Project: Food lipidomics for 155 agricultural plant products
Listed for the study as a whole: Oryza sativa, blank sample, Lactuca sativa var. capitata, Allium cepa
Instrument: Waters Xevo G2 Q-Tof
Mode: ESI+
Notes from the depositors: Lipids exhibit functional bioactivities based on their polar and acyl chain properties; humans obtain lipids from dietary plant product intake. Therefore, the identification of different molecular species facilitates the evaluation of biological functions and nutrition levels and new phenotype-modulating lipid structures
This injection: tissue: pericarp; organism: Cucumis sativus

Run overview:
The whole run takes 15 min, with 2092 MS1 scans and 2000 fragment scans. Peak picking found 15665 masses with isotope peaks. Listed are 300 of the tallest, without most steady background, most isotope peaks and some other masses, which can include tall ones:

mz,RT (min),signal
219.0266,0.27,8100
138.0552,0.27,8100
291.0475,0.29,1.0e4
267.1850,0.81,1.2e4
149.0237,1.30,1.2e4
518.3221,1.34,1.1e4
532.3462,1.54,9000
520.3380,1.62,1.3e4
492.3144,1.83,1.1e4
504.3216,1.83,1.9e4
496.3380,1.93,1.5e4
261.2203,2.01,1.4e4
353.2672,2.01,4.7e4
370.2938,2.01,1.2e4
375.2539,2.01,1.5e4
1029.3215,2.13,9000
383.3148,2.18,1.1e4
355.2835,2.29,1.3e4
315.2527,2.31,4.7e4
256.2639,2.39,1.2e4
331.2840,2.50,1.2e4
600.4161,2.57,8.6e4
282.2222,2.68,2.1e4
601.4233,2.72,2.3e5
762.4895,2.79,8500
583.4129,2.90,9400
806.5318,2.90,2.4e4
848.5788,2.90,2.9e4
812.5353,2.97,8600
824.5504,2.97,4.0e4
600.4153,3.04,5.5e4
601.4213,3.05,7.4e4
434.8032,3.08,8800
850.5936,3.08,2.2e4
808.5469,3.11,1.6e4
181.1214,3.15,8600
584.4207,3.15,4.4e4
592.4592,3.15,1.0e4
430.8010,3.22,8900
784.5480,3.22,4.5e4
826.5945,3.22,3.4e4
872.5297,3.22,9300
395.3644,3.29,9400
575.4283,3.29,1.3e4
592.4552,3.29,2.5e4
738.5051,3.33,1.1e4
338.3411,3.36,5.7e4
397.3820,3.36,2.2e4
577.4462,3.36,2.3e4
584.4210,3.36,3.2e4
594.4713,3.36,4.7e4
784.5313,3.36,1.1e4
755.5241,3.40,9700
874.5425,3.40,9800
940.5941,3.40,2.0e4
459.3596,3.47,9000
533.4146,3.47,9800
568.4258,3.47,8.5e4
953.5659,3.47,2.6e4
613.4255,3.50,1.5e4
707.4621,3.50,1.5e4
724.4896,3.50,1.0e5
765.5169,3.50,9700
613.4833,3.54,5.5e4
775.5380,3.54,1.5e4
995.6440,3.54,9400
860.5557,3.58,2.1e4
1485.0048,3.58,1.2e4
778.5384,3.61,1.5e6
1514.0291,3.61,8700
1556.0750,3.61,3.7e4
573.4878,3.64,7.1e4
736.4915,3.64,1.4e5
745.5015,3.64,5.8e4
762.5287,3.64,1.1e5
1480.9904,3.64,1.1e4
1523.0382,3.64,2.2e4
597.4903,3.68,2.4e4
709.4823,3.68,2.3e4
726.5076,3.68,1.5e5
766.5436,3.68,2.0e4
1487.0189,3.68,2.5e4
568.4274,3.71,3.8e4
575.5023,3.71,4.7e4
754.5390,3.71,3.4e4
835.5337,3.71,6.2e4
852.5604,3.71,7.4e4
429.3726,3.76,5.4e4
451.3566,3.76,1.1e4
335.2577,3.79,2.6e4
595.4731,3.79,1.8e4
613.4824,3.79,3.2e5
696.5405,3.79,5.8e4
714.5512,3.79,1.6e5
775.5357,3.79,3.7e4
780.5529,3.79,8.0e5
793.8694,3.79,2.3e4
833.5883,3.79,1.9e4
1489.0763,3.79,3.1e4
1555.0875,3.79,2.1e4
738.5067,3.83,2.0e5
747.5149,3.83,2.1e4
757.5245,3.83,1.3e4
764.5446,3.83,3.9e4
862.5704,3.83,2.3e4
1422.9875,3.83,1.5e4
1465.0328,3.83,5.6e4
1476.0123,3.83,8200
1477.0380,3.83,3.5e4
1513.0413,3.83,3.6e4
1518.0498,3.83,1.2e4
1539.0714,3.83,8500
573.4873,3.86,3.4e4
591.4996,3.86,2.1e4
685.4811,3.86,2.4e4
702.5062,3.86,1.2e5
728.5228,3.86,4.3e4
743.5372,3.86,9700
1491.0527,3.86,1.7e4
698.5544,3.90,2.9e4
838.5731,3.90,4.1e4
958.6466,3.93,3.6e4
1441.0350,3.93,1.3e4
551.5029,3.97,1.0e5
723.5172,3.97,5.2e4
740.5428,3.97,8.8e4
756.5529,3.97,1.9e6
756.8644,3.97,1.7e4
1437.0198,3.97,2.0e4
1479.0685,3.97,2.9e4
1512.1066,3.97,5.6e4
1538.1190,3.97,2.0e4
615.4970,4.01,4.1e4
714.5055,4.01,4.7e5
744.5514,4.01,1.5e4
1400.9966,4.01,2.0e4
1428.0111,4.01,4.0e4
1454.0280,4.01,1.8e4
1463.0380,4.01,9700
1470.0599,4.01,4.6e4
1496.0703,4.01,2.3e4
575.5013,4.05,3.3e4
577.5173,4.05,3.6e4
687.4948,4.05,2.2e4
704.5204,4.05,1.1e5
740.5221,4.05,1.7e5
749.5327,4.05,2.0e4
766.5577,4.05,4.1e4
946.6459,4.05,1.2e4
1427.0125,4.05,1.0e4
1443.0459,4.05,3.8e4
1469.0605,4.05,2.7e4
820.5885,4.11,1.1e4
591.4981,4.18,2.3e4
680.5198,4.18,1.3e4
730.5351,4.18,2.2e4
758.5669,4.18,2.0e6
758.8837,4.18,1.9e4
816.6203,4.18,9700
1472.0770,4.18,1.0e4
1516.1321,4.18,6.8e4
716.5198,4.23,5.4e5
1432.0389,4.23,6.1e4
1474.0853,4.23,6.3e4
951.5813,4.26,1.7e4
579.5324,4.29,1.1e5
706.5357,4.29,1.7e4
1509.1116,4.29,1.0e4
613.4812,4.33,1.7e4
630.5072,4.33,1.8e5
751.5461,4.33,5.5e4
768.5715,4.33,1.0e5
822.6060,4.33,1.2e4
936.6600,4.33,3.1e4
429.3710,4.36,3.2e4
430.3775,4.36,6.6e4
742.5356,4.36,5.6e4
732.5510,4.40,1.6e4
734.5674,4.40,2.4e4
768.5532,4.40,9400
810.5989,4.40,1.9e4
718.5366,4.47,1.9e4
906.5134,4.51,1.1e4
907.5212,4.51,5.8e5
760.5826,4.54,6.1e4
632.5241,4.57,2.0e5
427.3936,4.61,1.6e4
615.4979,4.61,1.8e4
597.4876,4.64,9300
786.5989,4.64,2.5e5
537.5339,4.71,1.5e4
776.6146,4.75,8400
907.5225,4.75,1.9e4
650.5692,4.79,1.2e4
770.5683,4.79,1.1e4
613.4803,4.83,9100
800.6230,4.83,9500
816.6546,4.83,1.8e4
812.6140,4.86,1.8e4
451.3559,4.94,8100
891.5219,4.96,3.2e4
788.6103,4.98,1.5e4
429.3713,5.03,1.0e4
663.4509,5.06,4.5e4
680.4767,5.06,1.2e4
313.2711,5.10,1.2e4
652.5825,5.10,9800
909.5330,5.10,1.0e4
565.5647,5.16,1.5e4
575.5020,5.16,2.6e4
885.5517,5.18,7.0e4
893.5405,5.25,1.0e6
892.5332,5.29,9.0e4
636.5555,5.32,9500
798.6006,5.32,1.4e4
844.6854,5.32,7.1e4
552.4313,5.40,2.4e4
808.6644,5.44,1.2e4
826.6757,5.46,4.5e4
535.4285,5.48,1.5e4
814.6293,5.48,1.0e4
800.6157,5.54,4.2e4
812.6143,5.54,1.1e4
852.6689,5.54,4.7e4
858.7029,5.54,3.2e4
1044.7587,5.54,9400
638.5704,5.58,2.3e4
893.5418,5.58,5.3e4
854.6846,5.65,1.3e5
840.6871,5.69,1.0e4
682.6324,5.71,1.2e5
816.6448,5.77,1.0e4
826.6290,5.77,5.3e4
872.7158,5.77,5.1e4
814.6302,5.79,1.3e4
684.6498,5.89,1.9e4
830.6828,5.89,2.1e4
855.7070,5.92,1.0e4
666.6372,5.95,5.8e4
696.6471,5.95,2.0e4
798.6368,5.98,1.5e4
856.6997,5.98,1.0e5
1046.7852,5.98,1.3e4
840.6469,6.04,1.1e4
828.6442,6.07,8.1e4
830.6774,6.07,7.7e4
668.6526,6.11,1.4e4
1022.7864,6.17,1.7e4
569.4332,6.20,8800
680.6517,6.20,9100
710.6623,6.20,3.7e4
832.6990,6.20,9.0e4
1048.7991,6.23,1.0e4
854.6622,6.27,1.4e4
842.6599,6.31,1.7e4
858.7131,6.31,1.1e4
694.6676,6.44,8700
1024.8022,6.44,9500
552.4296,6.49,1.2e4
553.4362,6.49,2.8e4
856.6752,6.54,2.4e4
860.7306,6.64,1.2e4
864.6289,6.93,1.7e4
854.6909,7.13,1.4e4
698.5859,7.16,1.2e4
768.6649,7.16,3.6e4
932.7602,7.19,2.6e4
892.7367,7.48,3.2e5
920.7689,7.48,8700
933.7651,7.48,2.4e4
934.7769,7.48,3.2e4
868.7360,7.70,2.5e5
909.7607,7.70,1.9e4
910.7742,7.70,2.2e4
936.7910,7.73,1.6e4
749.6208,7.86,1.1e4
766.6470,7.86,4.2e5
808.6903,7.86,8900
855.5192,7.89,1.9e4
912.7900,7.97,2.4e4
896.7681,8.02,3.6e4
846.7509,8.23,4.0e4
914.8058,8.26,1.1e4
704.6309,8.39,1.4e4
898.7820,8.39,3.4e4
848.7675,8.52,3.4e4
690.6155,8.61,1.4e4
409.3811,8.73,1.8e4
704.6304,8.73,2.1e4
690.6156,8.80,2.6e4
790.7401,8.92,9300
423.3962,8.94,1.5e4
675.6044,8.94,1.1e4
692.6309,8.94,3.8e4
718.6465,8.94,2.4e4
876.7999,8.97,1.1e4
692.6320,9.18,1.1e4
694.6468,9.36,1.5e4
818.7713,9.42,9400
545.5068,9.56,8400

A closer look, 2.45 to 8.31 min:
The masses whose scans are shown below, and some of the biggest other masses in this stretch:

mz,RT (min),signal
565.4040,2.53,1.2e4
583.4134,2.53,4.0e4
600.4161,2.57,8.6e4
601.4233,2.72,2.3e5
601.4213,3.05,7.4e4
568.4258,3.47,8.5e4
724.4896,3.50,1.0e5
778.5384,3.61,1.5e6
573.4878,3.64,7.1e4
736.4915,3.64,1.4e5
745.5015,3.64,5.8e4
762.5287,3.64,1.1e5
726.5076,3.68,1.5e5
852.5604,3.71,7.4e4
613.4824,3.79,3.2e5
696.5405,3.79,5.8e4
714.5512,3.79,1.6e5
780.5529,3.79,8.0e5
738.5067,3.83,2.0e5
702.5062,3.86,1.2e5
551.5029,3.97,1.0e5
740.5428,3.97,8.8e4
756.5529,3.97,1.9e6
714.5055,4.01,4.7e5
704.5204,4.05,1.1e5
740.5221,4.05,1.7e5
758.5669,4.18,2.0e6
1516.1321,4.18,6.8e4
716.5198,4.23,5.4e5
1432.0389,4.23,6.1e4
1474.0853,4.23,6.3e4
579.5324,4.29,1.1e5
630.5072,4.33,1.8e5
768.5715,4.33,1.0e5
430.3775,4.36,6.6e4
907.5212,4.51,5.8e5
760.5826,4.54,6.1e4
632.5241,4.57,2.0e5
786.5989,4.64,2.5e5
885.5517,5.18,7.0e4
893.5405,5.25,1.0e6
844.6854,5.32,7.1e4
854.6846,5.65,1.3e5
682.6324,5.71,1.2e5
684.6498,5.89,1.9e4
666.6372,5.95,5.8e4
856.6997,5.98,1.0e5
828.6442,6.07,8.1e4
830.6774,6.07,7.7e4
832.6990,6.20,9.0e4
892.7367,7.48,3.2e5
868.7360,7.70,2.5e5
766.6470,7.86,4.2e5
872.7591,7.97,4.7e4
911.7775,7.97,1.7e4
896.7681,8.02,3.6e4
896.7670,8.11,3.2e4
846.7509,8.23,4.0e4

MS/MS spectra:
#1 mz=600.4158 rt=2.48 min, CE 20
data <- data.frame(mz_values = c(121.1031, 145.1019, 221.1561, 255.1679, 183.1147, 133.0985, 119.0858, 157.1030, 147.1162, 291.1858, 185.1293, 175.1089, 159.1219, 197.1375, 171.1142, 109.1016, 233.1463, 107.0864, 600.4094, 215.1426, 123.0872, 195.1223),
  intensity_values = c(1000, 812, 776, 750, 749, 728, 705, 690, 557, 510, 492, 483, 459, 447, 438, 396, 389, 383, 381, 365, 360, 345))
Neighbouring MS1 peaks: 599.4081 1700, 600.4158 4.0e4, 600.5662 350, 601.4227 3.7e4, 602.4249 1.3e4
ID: Fragments with one fitting formula: 109.1016 C8H13+, 107.0864 C8H11+. Formula: undetermined. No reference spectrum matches.

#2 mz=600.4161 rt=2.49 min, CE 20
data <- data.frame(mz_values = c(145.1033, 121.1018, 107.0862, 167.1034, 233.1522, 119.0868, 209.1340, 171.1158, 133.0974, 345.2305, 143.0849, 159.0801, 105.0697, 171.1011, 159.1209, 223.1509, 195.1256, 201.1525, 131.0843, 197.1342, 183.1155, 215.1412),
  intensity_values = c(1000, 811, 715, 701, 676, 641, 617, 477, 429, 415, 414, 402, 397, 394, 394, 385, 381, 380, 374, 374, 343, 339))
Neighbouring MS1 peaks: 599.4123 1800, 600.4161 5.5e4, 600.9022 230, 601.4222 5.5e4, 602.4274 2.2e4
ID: Fragments with one fitting formula: 121.1018 C9H13+, 107.0862 C8H11+. Formula: undetermined. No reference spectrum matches.

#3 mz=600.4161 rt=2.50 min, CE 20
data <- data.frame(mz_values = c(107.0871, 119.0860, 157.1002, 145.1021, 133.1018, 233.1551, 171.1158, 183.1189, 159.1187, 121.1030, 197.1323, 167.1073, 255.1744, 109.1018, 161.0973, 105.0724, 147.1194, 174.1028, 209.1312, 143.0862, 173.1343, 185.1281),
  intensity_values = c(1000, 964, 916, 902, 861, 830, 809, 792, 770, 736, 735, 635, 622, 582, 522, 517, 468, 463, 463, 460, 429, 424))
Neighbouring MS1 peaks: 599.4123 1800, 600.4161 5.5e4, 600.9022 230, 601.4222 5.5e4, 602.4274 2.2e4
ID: Fragments with one fitting formula: 133.1018 C10H13+, 121.1030 C9H13+, 119.0860 C9H11+, 109.1018 C8H13+, 107.0871 C8H11+. Formula: undetermined. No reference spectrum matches.

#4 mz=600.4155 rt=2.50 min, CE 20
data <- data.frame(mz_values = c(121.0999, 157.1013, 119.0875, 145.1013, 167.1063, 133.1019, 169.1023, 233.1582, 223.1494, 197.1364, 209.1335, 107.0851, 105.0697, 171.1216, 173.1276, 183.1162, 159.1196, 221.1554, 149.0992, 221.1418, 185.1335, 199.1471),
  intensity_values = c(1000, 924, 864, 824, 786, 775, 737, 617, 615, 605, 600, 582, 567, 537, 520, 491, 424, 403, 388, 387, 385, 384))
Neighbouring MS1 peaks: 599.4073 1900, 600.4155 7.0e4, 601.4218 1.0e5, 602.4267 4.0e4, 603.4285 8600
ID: Formula: undetermined. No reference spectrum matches.

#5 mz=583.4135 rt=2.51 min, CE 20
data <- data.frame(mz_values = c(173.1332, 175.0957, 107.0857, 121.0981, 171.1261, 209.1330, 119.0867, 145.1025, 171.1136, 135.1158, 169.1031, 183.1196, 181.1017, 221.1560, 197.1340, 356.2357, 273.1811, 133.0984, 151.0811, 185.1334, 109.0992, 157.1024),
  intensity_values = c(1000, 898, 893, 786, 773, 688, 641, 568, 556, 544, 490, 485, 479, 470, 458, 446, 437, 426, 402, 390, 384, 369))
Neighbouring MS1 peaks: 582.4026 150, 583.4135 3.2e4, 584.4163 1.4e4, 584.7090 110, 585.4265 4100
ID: Tentative composition C40H55O3+.

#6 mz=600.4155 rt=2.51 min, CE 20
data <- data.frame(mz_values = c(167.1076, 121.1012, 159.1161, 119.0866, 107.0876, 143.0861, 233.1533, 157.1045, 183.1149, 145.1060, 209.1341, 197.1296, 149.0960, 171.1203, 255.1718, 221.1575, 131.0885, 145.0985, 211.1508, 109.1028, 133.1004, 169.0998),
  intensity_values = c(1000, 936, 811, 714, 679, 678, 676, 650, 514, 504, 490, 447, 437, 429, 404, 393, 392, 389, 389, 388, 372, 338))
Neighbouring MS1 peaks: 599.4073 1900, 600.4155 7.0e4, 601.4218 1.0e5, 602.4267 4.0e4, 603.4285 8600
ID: Fragments with one fitting formula: 143.0861 C11H11+, 109.1028 C8H13+. Formula: undetermined. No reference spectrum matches.

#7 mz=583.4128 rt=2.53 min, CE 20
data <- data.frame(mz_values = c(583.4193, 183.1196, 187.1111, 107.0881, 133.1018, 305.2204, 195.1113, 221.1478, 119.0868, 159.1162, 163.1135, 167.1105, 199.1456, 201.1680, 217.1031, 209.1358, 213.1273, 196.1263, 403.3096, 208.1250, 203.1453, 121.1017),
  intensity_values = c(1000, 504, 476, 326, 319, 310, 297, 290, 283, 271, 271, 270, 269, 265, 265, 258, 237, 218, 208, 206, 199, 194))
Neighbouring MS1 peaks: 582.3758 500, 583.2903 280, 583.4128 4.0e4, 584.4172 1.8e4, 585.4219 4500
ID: Tentative composition C40H55O3+. Some main peaks are unassigned, so the spectrum may be mixed.

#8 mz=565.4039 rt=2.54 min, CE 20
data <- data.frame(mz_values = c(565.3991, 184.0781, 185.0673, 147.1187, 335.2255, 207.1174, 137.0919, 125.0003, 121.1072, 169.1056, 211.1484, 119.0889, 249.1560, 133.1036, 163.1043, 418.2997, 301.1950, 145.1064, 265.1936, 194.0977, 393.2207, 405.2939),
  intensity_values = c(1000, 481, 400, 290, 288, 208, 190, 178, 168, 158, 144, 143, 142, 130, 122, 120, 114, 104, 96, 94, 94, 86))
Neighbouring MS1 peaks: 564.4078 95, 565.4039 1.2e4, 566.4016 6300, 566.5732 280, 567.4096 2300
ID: Tentative composition C40H53O2+. Another ion of the same compound would help confirm this. Some main peaks are unassigned, so the spectrum may be mixed.

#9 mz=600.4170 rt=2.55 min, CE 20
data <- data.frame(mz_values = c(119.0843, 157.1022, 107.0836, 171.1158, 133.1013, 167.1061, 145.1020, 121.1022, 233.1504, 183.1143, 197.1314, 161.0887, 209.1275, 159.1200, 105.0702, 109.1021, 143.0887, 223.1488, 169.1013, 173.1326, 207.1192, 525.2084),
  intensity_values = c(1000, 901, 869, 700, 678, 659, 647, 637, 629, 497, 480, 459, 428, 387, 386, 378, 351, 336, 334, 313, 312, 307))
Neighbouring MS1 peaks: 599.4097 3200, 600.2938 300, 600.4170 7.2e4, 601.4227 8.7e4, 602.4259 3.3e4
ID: Fragments with one fitting formula: 121.1022 C9H13+, 109.1021 C8H13+. Formula: undetermined. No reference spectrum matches.

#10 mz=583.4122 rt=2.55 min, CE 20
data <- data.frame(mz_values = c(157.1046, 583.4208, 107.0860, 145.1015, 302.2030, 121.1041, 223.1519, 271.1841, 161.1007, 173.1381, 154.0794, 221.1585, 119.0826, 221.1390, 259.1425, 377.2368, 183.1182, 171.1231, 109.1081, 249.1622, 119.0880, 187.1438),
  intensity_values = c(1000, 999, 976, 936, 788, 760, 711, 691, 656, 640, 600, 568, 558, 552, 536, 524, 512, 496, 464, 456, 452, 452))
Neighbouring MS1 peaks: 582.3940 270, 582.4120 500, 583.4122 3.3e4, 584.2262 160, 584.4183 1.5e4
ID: Tentative composition C40H55O3+. A better scan would help confirm this. Some main peaks are unassigned, so the spectrum may be mixed.

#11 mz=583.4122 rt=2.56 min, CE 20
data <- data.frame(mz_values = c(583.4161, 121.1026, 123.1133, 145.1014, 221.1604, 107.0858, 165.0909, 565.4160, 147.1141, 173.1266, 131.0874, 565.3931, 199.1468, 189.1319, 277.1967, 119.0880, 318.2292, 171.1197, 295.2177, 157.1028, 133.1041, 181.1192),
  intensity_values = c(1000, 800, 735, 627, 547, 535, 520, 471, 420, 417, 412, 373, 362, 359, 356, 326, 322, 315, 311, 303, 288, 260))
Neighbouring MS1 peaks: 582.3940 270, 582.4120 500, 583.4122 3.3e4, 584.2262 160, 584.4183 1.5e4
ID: Tentative composition C40H55O3+. A better scan would help confirm this. Some main peaks are unassigned, so the spectrum may be mixed.

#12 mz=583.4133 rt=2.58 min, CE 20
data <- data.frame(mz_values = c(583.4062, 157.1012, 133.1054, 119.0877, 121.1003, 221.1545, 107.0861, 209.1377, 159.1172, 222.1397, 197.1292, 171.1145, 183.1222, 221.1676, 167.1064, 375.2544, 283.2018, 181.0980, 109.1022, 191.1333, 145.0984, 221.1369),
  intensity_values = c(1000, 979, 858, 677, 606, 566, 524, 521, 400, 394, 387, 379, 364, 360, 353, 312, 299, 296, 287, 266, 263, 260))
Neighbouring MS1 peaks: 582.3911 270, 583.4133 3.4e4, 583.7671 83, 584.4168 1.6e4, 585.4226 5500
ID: Fragments with one fitting formula: 109.1022 C8H13+, 107.0861 C8H11+. Formula: undetermined. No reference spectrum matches.

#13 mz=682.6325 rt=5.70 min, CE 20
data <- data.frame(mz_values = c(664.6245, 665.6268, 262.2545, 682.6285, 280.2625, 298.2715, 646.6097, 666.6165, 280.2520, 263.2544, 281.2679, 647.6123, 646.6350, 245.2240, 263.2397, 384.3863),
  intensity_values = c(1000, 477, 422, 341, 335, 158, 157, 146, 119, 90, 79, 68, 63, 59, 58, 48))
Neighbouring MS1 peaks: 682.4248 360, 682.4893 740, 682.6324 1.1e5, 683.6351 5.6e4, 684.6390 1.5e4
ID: Ion C42H84NO5+, likely [M+H]+ of C42H83NO5; structure open.
Peak formulas, by exact mass:
- 245.2240 C18H29+
- 262.2545 C18H32N+
- 263.2397 C18H31O+
- 280.2625 C18H34NO+
- 298.2715 C18H36NO2+
- 384.3863 C24H50NO2+
- 646.6097 C42H80NO3+ loss of 2 H2O
- 664.6245 C42H82NO4+ loss of H2O
- 682.6285 precursor

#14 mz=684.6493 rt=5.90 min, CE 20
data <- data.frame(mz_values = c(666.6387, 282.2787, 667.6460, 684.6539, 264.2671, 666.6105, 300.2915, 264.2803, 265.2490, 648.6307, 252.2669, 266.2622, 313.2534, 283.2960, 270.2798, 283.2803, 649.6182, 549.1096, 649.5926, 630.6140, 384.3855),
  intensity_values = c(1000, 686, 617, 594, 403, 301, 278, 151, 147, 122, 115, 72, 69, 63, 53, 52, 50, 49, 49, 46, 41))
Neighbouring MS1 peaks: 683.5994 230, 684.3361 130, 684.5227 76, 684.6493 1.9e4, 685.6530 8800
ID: The ion is C42H86NO5+.
Peak formulas, by exact mass:
- 252.2669 C17H34N+
- 264.2671 C18H34N+
- 270.2798 C17H36NO+
- 282.2787 C18H36NO+
- 300.2915 C18H38NO2+
- 313.2534 C22H33O+
- 384.3855 C24H50NO2+
- 630.6140 C42H80NO2+ loss of 3 H2O
- 648.6307 C42H82NO3+ loss of 2 H2O
- 649.6182 C42H81O4+ loss of H2O + NH3
- 666.6387 C42H84NO4+ loss of H2O
- 684.6539 precursor

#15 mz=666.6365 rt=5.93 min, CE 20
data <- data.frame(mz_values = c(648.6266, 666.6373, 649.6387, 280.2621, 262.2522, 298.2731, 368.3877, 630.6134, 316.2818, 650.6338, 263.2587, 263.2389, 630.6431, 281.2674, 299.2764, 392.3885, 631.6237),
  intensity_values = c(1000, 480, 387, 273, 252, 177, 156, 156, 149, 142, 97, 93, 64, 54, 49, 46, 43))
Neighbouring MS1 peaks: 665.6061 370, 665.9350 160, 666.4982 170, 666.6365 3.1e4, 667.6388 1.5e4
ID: The ion is C42H84NO4+. Likely class: Sphingolipids.
Peak formulas, by exact mass:
- 262.2522 C18H32N+
- 263.2389 C18H31O+
- 280.2621 C18H34NO+
- 298.2731 C18H36NO2+
- 316.2818 C18H38NO3+
- 368.3877 C24H50NO+
- 392.3885 C26H50NO+
- 630.6134 C42H80NO2+ loss of 2 H2O
- 648.6266 C42H82NO3+ loss of H2O
- 666.6373 precursor

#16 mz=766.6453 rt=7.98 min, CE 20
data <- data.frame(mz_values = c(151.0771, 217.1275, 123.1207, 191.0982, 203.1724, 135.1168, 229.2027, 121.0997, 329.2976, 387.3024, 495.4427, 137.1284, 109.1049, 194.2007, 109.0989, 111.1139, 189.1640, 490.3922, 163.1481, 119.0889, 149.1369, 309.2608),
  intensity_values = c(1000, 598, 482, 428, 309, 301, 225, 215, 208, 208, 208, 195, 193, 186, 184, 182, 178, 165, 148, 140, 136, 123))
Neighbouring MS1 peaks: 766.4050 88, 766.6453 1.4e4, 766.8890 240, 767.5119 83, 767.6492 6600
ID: Tentative composition C53H84NO2+. A better scan would help confirm this. Some main peaks are unassigned, so the spectrum may be mixed.

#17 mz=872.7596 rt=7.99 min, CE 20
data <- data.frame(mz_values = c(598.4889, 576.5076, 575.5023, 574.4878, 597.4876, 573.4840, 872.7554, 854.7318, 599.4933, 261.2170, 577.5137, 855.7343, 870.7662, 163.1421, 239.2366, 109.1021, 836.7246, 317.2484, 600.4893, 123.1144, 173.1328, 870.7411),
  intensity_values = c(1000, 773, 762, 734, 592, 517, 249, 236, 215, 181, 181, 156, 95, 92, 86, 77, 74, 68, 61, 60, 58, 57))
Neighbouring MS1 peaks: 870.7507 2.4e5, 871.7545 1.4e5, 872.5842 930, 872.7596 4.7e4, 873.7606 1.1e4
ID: Tentative composition C55H100NO6+. What was isolated is the M+2 isotope of that ion.

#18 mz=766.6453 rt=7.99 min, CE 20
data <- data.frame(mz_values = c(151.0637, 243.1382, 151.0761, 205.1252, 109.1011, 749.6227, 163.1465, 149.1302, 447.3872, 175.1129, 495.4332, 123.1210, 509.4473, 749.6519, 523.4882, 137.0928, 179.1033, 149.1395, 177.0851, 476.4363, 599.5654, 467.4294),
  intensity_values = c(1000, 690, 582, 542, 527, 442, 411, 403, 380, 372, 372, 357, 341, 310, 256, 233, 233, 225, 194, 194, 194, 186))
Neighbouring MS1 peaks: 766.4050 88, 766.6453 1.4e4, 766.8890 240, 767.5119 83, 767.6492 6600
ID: Tentative composition C53H84NO2+. A better scan would help confirm this.
Peak formulas, by exact mass:
- 109.1011 C8H13+
- 151.0761 C9H11O2+
- 163.1465 C12H19+
- 175.1129 C12H15O+
- 243.1382 C16H19O2+
- 467.4294 C33H55O+
- 523.4882 C37H63O+
- 749.6227 C53H81O2+ loss of NH3

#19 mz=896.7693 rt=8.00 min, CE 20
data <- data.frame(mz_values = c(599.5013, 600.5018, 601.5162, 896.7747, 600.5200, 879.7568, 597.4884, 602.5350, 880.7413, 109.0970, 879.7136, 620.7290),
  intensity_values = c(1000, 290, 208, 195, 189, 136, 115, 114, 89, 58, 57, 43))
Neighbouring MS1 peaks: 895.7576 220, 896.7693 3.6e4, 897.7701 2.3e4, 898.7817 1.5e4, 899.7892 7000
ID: The ion is C57H102NO6+. A better scan would help confirm this.
Peak formulas, by exact mass:
- 597.4884 C39H65O4+
- 599.5013 C39H67O4+
- 600.5200 C35H70NO6+
- 601.5162 C39H69O4+
- 602.5350 C35H72NO6+
- 880.7413 C56H98NO6+ loss of CH4
- 896.7747 precursor

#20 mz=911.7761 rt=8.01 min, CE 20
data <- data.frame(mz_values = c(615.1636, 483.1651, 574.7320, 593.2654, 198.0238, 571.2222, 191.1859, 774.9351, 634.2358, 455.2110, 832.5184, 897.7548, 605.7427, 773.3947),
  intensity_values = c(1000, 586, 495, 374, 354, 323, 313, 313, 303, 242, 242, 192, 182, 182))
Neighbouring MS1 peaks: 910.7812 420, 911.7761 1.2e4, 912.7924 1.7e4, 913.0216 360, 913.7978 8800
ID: The ion is C57H103N2O6+. Another ion of the same compound would help confirm this. Some main peaks are unassigned, so the spectrum may be mixed.

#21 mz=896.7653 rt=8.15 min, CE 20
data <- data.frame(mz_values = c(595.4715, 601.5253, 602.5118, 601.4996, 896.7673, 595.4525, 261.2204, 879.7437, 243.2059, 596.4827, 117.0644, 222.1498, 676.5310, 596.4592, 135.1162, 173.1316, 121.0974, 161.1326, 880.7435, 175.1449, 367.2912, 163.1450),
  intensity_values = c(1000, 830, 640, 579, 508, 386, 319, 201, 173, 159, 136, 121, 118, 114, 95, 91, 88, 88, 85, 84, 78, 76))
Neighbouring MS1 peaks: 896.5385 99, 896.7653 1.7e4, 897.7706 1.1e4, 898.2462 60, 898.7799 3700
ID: Tentative composition C57H102NO6+.
Peak formulas, by exact mass:
- 135.1162 C10H15+
- 161.1326 C12H17+
- 173.1316 C13H17+
- 222.1498 C13H20NO2+
- 261.2204 C18H29O+
- 595.4715 C39H63O4+
- 596.4827 C35H66NO6+
- 602.5118 C38H68NO4+
- 879.7437 C57H99O6+ loss of NH3
- 880.7435 C56H98NO6+ loss of CH4
- 896.7673 precursor

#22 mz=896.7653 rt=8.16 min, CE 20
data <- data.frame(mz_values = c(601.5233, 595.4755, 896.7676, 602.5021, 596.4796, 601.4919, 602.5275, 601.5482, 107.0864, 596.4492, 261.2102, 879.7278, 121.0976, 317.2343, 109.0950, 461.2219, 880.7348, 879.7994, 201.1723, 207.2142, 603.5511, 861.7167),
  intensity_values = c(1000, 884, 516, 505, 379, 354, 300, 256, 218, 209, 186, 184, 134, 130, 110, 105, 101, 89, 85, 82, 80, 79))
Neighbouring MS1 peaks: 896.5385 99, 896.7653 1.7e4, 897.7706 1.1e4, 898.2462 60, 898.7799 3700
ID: Tentative composition C57H102NO6+.
Peak formulas, by exact mass:
- 107.0864 C8H11+
- 317.2343 C17H33O5+
- 595.4755 C39H63O4+
- 601.5233 C39H69O4+
- 880.7348 C56H98NO6+ loss of CH4
- 896.7676 precursor

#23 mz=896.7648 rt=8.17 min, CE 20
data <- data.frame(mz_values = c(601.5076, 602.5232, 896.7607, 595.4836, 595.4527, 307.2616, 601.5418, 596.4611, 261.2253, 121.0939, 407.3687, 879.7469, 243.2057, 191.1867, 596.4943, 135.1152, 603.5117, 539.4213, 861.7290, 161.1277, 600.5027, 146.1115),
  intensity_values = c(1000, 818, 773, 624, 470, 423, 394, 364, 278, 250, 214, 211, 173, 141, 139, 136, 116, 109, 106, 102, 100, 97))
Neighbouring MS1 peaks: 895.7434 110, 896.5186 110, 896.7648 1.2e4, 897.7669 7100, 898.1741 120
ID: Tentative composition C57H102NO6+.
Peak formulas, by exact mass:
- 135.1152 C10H15+
- 307.2616 C20H35O2+
- 407.3687 C30H47+
- 596.4611 C38H62NO4+
- 596.4943 C35H66NO6+
- 600.5027 C38H66NO4+
- 601.5418 C36H73O6+
- 861.7290 C57H97O5+ loss of H2O + NH3
- 879.7469 C57H99O6+ loss of NH3
- 896.7607 precursor

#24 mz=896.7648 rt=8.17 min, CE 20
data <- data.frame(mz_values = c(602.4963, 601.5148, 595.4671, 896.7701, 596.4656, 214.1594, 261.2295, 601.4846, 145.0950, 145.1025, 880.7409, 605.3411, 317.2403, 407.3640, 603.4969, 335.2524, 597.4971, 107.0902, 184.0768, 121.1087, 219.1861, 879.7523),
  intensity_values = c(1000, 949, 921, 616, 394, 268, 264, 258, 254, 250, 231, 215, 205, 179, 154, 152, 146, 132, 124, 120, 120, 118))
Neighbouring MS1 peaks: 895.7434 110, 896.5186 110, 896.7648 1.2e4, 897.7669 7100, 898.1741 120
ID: Tentative composition C57H102NO6+. Likely class: Glycerolipids.
Peak formulas, by exact mass:
- 145.1025 C11H13+
- 184.0768 C12H10NO+
- 214.1594 C15H20N+
- 407.3640 C30H47+
- 595.4671 C39H63O4+
- 596.4656 C38H62NO4+
- 601.4846 C38H65O5+
- 601.5148 C39H69O4+
- 879.7523 C57H99O6+ loss of NH3
- 880.7409 C56H98NO6+ loss of CH4
- 896.7701 precursor

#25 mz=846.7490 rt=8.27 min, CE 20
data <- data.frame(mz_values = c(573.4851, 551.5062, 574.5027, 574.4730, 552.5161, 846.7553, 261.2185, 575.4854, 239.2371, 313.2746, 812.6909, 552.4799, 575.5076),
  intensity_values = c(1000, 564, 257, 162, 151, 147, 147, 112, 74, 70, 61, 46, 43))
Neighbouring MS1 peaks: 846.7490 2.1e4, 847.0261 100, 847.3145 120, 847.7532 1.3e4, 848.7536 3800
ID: The ion is C53H100NO6+. A better scan would help confirm this.
Peak formulas, by exact mass:
- 239.2371 C16H31O+
- 261.2185 C18H29O+
- 313.2746 C19H37O3+
- 551.5062 C35H67O4+
- 573.4851 C37H65O4+
- 574.5027 C33H68NO6+
- 846.7553 precursor

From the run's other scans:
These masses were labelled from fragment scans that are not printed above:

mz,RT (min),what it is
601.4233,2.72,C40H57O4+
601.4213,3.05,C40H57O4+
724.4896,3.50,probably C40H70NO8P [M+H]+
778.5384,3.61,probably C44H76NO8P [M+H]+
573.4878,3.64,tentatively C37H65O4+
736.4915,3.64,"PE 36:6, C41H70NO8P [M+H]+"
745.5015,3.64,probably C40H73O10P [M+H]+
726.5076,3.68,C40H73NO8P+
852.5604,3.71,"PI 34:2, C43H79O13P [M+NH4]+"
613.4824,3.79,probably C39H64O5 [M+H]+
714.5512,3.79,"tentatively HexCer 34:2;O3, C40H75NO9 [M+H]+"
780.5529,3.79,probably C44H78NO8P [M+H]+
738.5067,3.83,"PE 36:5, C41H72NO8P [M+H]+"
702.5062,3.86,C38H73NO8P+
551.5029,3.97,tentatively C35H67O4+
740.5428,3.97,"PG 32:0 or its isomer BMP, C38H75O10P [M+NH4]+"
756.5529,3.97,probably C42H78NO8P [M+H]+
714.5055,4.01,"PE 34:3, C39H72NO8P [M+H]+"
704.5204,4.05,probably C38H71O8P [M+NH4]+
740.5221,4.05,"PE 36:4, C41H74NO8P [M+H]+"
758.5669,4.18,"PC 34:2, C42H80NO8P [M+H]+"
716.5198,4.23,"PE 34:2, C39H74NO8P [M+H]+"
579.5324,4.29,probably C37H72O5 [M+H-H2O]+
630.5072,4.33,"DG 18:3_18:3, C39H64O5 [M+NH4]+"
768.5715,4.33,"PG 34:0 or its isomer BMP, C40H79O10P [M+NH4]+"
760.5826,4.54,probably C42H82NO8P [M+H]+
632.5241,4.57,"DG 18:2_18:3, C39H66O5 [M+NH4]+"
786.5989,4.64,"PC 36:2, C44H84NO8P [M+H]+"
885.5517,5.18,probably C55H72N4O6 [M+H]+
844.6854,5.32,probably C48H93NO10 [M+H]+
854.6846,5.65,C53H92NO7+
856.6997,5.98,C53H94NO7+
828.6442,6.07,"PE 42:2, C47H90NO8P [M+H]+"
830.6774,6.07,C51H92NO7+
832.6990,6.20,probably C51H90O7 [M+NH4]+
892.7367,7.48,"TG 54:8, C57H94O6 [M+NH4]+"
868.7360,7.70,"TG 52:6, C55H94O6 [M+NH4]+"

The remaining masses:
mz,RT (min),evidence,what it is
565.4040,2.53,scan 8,tentatively C40H53O2+ (the spectrum may be mixed)
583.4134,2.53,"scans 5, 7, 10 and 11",tentatively C40H55O3+
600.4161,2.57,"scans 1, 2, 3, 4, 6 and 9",unknown
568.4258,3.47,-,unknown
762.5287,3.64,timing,probably [M+NH4]+ of the molecule that gives 745.5015 (C40H73O10P)
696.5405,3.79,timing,probably [M+H-H2O]+ of the molecule that gives 714.5512 (tentatively HexCer 34:2;O3)
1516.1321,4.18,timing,probably [2M+H]+ of the molecule that gives 758.5669 (PC 34:2)
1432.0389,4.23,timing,probably [2M+H]+ of the molecule that gives 716.5198 (PE 34:2)
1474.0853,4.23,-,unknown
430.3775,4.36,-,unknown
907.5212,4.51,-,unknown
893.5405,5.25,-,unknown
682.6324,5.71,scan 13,probably C42H83NO5 [M+H]+
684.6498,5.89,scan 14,C42H86NO5+
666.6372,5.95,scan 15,C42H84NO4+
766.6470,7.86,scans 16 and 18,tentatively C53H84NO2+ (the spectrum may be mixed)
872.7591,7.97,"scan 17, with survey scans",probably an isotope peak of 870.7512
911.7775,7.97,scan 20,probably C57H103N2O6+ (the spectrum may be mixed)
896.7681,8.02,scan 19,probably C57H102NO6+
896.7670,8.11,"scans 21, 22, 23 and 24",tentatively C57H102NO6+
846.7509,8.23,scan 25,probably C53H100NO6+

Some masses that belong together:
- At 3.64 min, 2 masses probably come from one molecule, C40H73O10P: 745.5015 [M+H]+ and 762.5287 [M+NH4]+.
- At 3.79 min, 2 masses probably come from one molecule, tentatively HexCer 34:2;O3 (C40H75NO9): 714.5512 [M+H]+ and 696.5405 [M+H-H2O]+.
- At 4.18 min, 2 masses probably come from one molecule, PC 34:2 (C42H80NO8P): 758.5669 [M+H]+ and 1516.1321 [2M+H]+.
- At 4.23 min, 2 masses probably come from one molecule, PE 34:2 (C39H74NO8P): 716.5198 [M+H]+ and 1432.0389 [2M+H]+.